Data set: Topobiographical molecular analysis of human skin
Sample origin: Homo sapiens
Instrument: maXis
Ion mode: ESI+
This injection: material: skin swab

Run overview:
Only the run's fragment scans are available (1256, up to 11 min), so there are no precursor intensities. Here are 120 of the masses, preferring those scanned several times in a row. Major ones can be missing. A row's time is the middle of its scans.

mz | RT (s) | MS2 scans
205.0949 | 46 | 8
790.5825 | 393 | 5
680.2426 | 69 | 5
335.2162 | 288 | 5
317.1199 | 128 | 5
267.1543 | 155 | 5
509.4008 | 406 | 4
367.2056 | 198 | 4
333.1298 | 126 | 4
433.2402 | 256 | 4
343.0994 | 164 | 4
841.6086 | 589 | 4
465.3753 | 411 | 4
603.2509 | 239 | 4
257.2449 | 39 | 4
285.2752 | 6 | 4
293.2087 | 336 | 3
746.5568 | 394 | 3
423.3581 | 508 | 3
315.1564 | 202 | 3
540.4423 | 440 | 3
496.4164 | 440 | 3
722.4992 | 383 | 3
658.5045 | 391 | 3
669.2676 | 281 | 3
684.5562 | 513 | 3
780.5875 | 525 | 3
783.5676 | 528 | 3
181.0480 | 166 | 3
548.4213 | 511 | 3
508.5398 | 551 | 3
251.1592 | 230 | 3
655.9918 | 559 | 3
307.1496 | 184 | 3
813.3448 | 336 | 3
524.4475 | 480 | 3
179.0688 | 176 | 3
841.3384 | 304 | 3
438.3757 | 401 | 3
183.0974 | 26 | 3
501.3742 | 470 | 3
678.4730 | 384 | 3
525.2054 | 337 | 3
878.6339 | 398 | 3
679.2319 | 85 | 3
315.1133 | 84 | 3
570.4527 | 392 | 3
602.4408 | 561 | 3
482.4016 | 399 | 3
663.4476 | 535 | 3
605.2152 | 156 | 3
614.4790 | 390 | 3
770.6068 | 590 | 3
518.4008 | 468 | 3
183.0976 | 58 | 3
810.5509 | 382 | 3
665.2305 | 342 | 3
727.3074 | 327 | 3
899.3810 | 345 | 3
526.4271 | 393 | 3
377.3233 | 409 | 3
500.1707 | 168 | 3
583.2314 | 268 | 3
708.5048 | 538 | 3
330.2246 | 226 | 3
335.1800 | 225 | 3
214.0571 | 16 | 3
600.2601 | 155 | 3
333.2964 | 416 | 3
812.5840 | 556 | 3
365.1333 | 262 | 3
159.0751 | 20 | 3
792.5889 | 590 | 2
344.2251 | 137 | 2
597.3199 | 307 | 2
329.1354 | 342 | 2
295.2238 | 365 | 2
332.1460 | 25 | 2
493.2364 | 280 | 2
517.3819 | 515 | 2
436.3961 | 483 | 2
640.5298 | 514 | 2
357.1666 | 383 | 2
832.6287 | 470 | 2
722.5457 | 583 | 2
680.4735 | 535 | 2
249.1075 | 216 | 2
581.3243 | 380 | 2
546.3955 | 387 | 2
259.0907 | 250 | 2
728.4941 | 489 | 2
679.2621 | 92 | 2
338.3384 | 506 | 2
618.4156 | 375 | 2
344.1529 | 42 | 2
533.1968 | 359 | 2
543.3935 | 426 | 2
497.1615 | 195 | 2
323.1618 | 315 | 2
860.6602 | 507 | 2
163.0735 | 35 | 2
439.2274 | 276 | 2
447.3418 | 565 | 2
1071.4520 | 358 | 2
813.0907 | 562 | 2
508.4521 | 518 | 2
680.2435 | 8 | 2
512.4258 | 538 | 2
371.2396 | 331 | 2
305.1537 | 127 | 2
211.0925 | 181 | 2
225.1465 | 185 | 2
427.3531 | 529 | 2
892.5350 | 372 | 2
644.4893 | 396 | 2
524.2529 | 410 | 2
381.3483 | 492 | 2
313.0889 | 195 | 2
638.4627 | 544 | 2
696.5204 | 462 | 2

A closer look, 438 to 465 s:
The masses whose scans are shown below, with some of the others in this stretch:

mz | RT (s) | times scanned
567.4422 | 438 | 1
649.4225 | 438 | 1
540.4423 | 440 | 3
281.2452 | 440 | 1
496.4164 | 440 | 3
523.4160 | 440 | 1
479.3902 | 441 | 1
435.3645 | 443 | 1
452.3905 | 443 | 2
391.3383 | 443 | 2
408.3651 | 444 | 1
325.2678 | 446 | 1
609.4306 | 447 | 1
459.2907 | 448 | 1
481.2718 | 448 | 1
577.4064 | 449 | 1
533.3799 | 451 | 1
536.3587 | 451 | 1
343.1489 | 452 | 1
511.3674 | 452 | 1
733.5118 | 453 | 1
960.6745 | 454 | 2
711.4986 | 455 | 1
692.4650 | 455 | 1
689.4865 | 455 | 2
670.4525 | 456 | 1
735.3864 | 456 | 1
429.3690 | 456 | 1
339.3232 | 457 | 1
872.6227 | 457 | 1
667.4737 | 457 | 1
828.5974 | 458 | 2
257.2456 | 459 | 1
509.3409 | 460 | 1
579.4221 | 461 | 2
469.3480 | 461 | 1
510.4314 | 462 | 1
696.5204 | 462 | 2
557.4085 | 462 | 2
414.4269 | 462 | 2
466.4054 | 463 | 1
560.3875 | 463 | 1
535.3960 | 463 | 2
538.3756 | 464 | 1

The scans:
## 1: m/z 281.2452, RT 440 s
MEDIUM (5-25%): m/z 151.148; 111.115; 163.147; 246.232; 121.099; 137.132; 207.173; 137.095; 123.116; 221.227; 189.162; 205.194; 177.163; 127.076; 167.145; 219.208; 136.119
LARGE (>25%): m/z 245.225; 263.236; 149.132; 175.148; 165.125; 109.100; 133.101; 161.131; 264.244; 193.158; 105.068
Likely formula C18H32O2 ([M+H]+, ion C18H33O2+).
Peak formulas, by exact mass:
- 105.068 C8H9+
- 109.100 C8H13+
- 111.115 C8H15+
- 121.099 C9H13+
- 123.116 C9H15+
- 127.076 C7H11O2+
- 133.101 C10H13+
- 137.095 C9H13O+
- 137.132 C10H17+
- 149.132 C11H17+
- 151.148 C11H19+
- 163.147 C12H19+
- 165.125 C11H17O+
- 177.163 C13H21+
- 193.158 C13H21O+ (C5H12O lost)
- 205.194 C15H25+ (C3H8O2 lost)
- 207.173 C14H23O+ (C4H10O lost)
- 219.208 C16H27+ (C2H6O2 lost)
- 221.227 C16H29+ (C2H4O2 lost)
- 245.225 C18H29+ (2 H2O lost)
- 263.236 C18H31O+ (H2O lost)

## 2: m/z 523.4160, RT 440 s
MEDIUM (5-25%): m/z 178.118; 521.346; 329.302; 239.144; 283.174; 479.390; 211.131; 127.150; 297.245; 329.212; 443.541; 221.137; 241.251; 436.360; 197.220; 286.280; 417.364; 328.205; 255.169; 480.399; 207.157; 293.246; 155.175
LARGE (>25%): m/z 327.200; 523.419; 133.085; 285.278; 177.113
Likely formula C28H58O8 ([M+H]+, ion C28H59O8+). Class: Organooxygen compounds. A better scan would help confirm this.
Peak formulas, by exact mass:
- 207.157 C10H23O4+
- 211.131 C12H19O3+
- 241.251 C16H33O+
- 283.174 C12H27O7+
- 285.278 C18H37O2+
- 327.200 C14H31O8+
- 329.302 C20H41O3+
- 479.390 C26H55O7+ (C2H4O lost)
- 523.419 C28H59O8+ (precursor)
Chance of each structure for C28H58O8 [M+H]+:
- CCCCCCCCCCCCCCOCCOCCOCCOCCOCCOCCOCCO 0.36
- none of these 0.64

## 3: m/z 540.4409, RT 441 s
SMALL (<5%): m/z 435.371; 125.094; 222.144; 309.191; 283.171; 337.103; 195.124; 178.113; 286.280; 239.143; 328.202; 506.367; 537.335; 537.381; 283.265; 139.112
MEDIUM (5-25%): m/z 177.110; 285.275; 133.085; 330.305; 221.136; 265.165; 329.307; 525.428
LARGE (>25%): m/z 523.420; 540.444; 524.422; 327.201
Elutes with scan 2, and together they fit one molecule, C28H58O8, as [M+H]+ there and [M+NH4]+ here. [M+NH4]+ of C28H58O8; a weak lead is CCCCCCCCCCCCCCOCCOCCOCCOCCOCCOCCOCCO or something close to it.
Peak formulas, by exact mass:
- 125.094 C8H13O+
- 265.165 C12H25O6+
- 283.171 C12H27O7+
- 285.275 C18H37O2+
- 327.201 C14H31O8+
- 523.420 C28H59O8+ (NH3 lost)
- 540.444 C28H62NO8+ (precursor)

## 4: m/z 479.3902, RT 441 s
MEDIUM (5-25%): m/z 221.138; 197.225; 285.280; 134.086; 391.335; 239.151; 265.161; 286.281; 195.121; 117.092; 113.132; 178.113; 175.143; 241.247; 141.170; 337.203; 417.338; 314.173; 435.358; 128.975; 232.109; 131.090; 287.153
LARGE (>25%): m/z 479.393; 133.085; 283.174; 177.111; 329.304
Likely formula C26H54O7 ([M+H]+, ion C26H55O7+).
Peak formulas, by exact mass:
- 113.132 C8H17+
- 117.092 C6H13O2+
- 195.121 C8H19O5+
- 197.225 C14H29+
- 265.161 C12H25O6+
- 283.174 C12H27O7+
- 285.280 C18H37O2+
- 329.304 C20H41O3+
- 391.335 C22H47O5+ (C4H8O2 lost)
- 479.393 C26H55O7+ (precursor)
Chance of each structure for C26H54O7 [M+H]+:
- 3,6,9,12,15,18-Hexaoxadotriacontan-1-ol, CCCCCCCCCCCCCCOCCOCCOCCOCCOCCOCCO 0.38
- CC(C)(C)OCCCCCCCCCCCCOCCOCCOCCOCCOCCO 0.06
- CCCCCCCCCCCCCCC(O)COCCOCCOCCOCCOCCO 0.03
- none of these 0.53

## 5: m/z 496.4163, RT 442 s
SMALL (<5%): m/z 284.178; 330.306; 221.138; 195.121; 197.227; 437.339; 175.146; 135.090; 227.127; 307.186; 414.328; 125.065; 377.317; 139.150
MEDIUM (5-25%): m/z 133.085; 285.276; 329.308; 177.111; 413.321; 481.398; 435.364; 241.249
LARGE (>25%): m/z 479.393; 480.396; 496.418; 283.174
Comes out with scan 4, and together they fit one molecule, C26H54O7, as [M+H]+ there and [M+NH4]+ here. [M+NH4]+ of C26H54O7; a weak lead is 3,6,9,12,15,18-Hexaoxadotriacontan-1-ol, CCCCCCCCCCCCCCOCCOCCOCCOCCOCCOCCO or something close to it. Class: Organooxygen compounds.
Peak formulas, by exact mass:
- 241.249 C16H33O+
- 283.174 C12H27O7+
- 435.364 C24H51O6+ (C2H7NO lost)
- 479.393 C26H55O7+ (NH3 lost)
- 496.418 C26H58NO7+ (precursor)

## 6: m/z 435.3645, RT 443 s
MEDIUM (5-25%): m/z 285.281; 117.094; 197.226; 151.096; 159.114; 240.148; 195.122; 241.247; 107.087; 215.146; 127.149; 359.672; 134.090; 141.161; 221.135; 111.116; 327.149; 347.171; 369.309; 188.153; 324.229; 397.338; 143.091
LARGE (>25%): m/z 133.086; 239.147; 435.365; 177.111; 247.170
Ion formula probably C24H51O6+. May be an in-source fragment.
Peak formulas, by exact mass:
- 111.116 C8H15+
- 127.149 C9H19+
- 141.161 C10H21+
- 151.096 C6H15O4+
- 195.122 C8H19O5+
- 197.226 C14H29+
- 221.135 C10H21O5+
- 239.147 C10H23O6+
- 435.365 C24H51O6+ (precursor)

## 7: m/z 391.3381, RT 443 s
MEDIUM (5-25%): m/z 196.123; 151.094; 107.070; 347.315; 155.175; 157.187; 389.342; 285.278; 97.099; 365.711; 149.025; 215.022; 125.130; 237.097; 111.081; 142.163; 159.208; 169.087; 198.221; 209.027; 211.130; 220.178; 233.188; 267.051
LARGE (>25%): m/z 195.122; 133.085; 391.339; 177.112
Ion formula probably C22H47O5+.
Peak formulas, by exact mass:
- 97.099 C7H13+
- 107.070 C4H11O3+
- 111.081 C7H11O+
- 125.130 C9H17+
- 151.094 C6H15O4+
- 195.122 C8H19O5+
- 285.278 C18H37O2+
- 347.315 C20H43O4+ (C2H4O lost)
- 391.339 C22H47O5+ (precursor)
Chance of each structure for C22H46O5 [M+H]+:
- 2-[2-[2-(2-tetradecoxyethoxy)ethoxy]ethoxy]ethanol, CCCCCCCCCCCCCCOCCOCCOCCOCCO 0.37
- 2-[2-[2-(2-tetradecan-6-yloxyethoxy)ethoxy]ethoxy]ethanol, CCCCCCCCC(CCCCC)OCCOCCOCCOCCO 0.04
- none of these 0.59

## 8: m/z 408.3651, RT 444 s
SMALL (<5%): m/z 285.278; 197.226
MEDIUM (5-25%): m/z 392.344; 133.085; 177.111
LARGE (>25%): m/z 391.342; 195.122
[M+NH4]+ of C22H46O5; a weak lead is 2-[2-[2-(2-tetradecoxyethoxy)ethoxy]ethoxy]ethanol, CCCCCCCCCCCCCCOCCOCCOCCOCCO or something close to it. Class: Organooxygen compounds.
Peak formulas, by exact mass:
- 195.122 C8H19O5+
- 391.342 C22H47O5+ (NH3 lost)

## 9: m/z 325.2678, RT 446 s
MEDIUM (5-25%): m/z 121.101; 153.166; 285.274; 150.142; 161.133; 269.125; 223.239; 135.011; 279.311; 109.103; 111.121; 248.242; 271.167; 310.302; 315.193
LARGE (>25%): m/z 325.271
Ion formula probably C18H38NaO3+. Another ion of the same compound would help confirm this.

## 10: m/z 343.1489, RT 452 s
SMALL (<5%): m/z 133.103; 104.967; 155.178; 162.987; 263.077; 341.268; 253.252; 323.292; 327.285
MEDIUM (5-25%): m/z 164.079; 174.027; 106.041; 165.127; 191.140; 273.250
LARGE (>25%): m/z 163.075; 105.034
[M+H]+ of C20H22O5; probably Di(propylene glycol) dibenzoate, CC(COCC(C)OC(=O)c1ccccc1)OC(=O)c1ccccc1 or a near isomer. Class: Benzene and substituted derivatives.
Peak formulas, by exact mass:
- 105.034 C7H5O+
- 163.075 C10H11O2+
- 165.127 C11H17O+
- 191.140 C13H19O+
Chance of each structure for C20H22O5 [M+H]+:
- Di(propylene glycol) dibenzoate, CC(COCC(C)OC(=O)c1ccccc1)OC(=O)c1ccccc1 0.31
- 2-(2-benzoyloxypropoxy)propyl benzoate, CC(COC(=O)c1ccccc1)OCC(C)OC(=O)c1ccccc1 0.11
- 3-(3-benzoyloxypropoxy)propyl benzoate, O=C(OCCCOCCCOC(=O)c1ccccc1)c1ccccc1 0.10
- 2-(1-benzoyloxypropan-2-yloxy)propyl benzoate, CC(COC(=O)c1ccccc1)OC(C)COC(=O)c1ccccc1 0.09
- none of these 0.39

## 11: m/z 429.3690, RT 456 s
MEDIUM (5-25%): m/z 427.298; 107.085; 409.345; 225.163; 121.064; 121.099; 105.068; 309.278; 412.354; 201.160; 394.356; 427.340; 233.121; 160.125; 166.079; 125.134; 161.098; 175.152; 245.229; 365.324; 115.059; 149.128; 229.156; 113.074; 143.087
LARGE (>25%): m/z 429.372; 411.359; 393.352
Ion formula probably C29H49O2+. A better scan would help confirm this.
Peak formulas, by exact mass:
- 105.068 C8H9+
- 107.085 C8H11+
- 121.064 C8H9O+
- 121.099 C9H13+
- 125.134 C9H17+
- 143.087 C11H11+
- 201.160 C15H21+
- 225.163 C17H21+
- 229.156 C16H21O+
- 309.278 C20H37O2+
- 393.352 C29H45+ (2 H2O lost)
- 411.359 C29H47O+ (H2O lost)
- 429.372 C29H49O2+ (precursor)

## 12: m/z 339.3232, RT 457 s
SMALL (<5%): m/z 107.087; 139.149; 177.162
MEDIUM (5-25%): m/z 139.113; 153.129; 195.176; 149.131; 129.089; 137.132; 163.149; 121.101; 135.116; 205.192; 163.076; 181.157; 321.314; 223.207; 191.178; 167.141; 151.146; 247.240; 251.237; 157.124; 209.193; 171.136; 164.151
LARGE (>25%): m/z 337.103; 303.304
Ion formula probably C22H43O2+.

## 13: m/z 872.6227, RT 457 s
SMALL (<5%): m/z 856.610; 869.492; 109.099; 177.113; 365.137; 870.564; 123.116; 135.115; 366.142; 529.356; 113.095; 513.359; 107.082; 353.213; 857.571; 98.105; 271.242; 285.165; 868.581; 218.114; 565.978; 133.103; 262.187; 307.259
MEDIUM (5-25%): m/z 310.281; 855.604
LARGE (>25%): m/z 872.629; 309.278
Likely formula C44H86O15 ([M+NH4]+, ion C44H90NO15+). A better scan would help confirm this.
Peak formulas, by exact mass:
- 109.099 C8H13+
- 123.116 C9H15+
- 135.115 C10H15+
- 177.113 C8H17O4+
- 309.278 C20H37O2+
- 365.137 C22H21O5+
- 529.356 C25H53O11+
- 855.604 C44H87O15+ (NH3 lost)
- 872.629 C44H90NO15+ (precursor)
Chance of each structure for C44H86O15 [M+NH4]+:
- CCCCCCCCC=CCCCCCCCC(=O)OCCOCCOCCOCCOCCOCCOCCOCCOCCOCCOCCOCCOCCO (in silico) 0.14
- none of these 0.86

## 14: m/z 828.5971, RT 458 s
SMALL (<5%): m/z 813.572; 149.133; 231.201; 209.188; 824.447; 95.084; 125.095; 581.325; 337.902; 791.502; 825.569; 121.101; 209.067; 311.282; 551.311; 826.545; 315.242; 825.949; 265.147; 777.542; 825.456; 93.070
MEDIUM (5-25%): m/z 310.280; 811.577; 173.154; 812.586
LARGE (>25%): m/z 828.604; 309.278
[M+NH4]+ of C42H82O14; a weak lead is CCCCCCCCC=CCCCCCCCC(=O)OCCOCCOCCOCCOCCOCCOCCOCCOCCOCCOCCOCCO or something close to it. A better scan would help confirm this.
Peak formulas, by exact mass:
- 173.154 C10H21O2+
- 309.278 C20H37O2+
- 811.577 C42H83O14+ (NH3 lost)
- 828.604 C42H86NO14+ (precursor)

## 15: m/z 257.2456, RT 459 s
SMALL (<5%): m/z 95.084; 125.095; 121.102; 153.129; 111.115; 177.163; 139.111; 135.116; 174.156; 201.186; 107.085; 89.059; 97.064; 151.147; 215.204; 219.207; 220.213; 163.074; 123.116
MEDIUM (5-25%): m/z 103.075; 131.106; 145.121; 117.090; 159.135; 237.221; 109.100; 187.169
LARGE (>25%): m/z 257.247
Ion formula probably C16H33O2+.
Peak formulas, by exact mass:
- 95.084 C7H11+
- 97.064 C6H9O+
- 103.075 C5H11O2+
- 107.085 C8H11+
- 109.100 C8H13+
- 111.115 C8H15+
- 117.090 C6H13O2+
- 121.102 C9H13+
- 123.116 C9H15+
- 125.095 C8H13O+
- 131.106 C7H15O2+
- 135.116 C10H15+
- 139.111 C9H15O+
- 145.121 C8H17O2+
- 177.163 C13H21+
- 187.169 C11H23O2+ (C5H10 lost)
- 201.186 C12H25O2+ (C4H8 lost)
- 257.247 C16H33O2+ (precursor)

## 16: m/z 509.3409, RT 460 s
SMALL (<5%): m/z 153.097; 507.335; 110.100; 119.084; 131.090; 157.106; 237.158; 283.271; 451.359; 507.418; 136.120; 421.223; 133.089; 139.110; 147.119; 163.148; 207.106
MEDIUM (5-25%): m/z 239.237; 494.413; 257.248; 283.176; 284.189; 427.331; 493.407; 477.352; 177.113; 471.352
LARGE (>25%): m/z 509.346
Ion formula probably C27H50NaO7+. Another ion of the same compound would help confirm this.

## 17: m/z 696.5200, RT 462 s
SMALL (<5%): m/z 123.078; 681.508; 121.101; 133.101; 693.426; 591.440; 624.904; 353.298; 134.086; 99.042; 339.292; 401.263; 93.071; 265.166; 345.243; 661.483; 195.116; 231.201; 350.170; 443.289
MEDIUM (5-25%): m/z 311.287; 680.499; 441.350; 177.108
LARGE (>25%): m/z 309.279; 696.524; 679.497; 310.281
[M+NH4]+ of C36H70O11; a weak lead is CCCCCCCCC=CCCCCCCCC(=O)OCCOCCOCCOCCOCCOCCOCCOCCOCCO or something close to it.
Peak formulas, by exact mass:
- 121.101 C9H13+
- 123.078 C8H11O+
- 309.279 C20H37O2+
- 679.497 C36H71O11+ (NH3 lost)
- 696.524 C36H74NO11+ (precursor)

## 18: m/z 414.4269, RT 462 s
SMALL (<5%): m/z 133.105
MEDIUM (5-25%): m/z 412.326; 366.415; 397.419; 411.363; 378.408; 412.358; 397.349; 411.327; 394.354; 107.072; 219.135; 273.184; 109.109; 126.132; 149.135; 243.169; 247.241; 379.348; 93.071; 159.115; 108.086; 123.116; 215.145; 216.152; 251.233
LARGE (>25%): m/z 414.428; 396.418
Ion formula probably C26H56NO2+. A better scan would help confirm this.
Peak formulas, by exact mass:
- 93.071 C7H9+
- 123.116 C9H15+
- 378.408 C26H52N+ (2 H2O lost)
- 396.418 C26H54NO+ (H2O lost)
- 414.428 C26H56NO2+ (precursor)

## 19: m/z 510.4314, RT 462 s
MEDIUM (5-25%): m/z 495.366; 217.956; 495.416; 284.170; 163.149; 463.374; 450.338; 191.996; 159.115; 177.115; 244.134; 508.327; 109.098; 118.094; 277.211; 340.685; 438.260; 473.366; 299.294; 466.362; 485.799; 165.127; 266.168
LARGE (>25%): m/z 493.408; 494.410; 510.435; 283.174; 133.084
[M+NH4]+ of C27H56O7; a weak lead is CCCCCCCCCCCCCCCOCCOCCOCCOCCOCCOCCO or something close to it. A better scan would help confirm this.
Peak formulas, by exact mass:
- 159.115 C12H15+
- 165.127 C11H17O+
- 283.174 C12H27O7+
- 284.170 C11H26NO7+
- 493.408 C27H57O7+ (NH3 lost)
- 510.435 C27H60NO7+ (precursor)

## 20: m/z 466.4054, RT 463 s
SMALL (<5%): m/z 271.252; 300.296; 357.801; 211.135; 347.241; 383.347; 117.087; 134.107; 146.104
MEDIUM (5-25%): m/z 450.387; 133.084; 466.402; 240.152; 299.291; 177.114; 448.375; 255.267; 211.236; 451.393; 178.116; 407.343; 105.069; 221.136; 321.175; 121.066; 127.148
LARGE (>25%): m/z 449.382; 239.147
Likely formula C25H52O6 ([M+NH4]+, ion C25H56NO6+).
Peak formulas, by exact mass:
- 105.069 C8H9+
- 127.148 C9H19+
- 239.147 C10H23O6+
- 255.267 C17H35O+
- 383.347 C24H47O3+
- 449.382 C25H53O6+ (NH3 lost)
- 466.402 C25H56NO6+ (precursor)
Chance of each structure for C25H52O6 [M+NH4]+:
- CCCCCCCCCCCCCCCOCCOCCOCCOCCOCCO 0.48
- CC(C)CCCC(C)CCCC(C)CCOCCOCCOCCOCCOCCO 0.04
- none of these 0.48

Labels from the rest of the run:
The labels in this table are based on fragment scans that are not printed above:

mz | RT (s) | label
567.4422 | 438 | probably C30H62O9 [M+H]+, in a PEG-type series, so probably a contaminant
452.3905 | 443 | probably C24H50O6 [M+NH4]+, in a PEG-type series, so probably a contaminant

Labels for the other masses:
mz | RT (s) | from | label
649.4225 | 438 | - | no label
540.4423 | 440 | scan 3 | tentatively CCCCCCCCCCCCCCOCCOCCOCCOCCOCCOCCOCCO or an isomer, C28H58O8 [M+NH4]+, usually a lab contaminant
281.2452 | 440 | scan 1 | probably C18H32O2 [M+H]+
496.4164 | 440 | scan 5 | tentatively 3,6,9,12,15,18-Hexaoxadotriacontan-1-ol or an isomer, C26H54O7 [M+NH4]+, usually a lab contaminant
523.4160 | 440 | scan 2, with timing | probably [M+H]+ of the molecule that gives 540.4423 (tentatively CCCCCCCCCCCCCCOCCOCCOCCOCCOCCOCCOCCO or an isomer), usually a lab contaminant
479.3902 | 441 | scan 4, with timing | probably [M+H]+ of the molecule that gives 496.4164 (tentatively 3,6,9,12,15,18-Hexaoxadotriacontan-1-ol or an isomer), usually a lab contaminant
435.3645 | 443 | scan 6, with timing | probably [M+H]+ of the molecule that gives 452.3905 (C24H50O6), in a PEG-type series, so probably a contaminant
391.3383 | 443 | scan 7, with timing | probably [M+H]+ of the molecule that gives 408.3651 (C22H46O5), usually a lab contaminant
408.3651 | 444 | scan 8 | tentatively 2-[2-[2-(2-tetradecoxyethoxy)ethoxy]ethoxy]ethanol or an isomer, C22H46O5 [M+NH4]+, usually a lab contaminant
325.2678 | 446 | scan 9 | tentatively C18H38NaO3+
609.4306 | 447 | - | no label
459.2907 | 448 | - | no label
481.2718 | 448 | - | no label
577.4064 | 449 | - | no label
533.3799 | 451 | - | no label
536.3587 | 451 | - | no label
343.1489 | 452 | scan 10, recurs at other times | likely Di(propylene glycol) dibenzoate or an isomer, C20H22O5 [M+H]+, usually a lab contaminant (perhaps background, or a peak's tail)
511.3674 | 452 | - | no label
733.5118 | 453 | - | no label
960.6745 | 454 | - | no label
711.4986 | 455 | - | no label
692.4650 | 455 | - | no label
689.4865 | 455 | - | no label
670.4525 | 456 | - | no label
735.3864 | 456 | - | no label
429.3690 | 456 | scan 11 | tentatively C29H49O2+
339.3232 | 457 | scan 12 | tentatively C22H43O2+
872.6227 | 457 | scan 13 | probably C44H86O15 [M+NH4]+
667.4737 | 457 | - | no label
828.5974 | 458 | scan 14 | tentatively CCCCCCCCC=CCCCCCCCC(=O)OCCOCCOCCOCCOCCOCCOCCOCCOCCOCCOCCOCCO or an isomer, C42H82O14 [M+NH4]+, usually a lab contaminant
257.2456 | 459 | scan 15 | tentatively C16H33O2+
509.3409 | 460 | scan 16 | tentatively C27H50NaO7+
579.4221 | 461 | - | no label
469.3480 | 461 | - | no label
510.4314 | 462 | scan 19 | tentatively CCCCCCCCCCCCCCCOCCOCCOCCOCCOCCOCCO or an isomer, C27H56O7 [M+NH4]+, usually a lab contaminant
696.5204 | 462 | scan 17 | tentatively CCCCCCCCC=CCCCCCCCC(=O)OCCOCCOCCOCCOCCOCCOCCOCCOCCO or an isomer, C36H70O11 [M+NH4]+, usually a lab contaminant
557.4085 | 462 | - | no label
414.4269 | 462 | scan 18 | tentatively C26H56NO2+
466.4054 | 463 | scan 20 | probably C25H52O6 [M+NH4]+
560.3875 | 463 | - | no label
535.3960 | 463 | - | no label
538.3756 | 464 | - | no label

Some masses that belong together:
- At 440 s, 2 masses probably come from one molecule, tentatively CCCCCCCCCCCCCCOCCOCCOCCOCCOCCOCCOCCO or an isomer (C28H58O8), usually a lab contaminant: 540.4423 [M+NH4]+ and 523.4160 [M+H]+.
- At 440 s, 2 masses probably come from one molecule, tentatively 3,6,9,12,15,18-Hexaoxadotriacontan-1-ol or an isomer (C26H54O7), usually a lab contaminant: 496.4164 [M+NH4]+ and 479.3902 [M+H]+.
- At 443 s, 2 masses probably come from one molecule, C24H50O6, in a PEG-type series, so probably a contaminant: 452.3905 [M+NH4]+ and 435.3645 [M+H]+.
- At 444 s, 2 masses probably come from one molecule, tentatively 2-[2-[2-(2-tetradecoxyethoxy)ethoxy]ethoxy]ethanol or an isomer (C22H46O5), usually a lab contaminant: 408.3651 [M+NH4]+ and 391.3383 [M+H]+.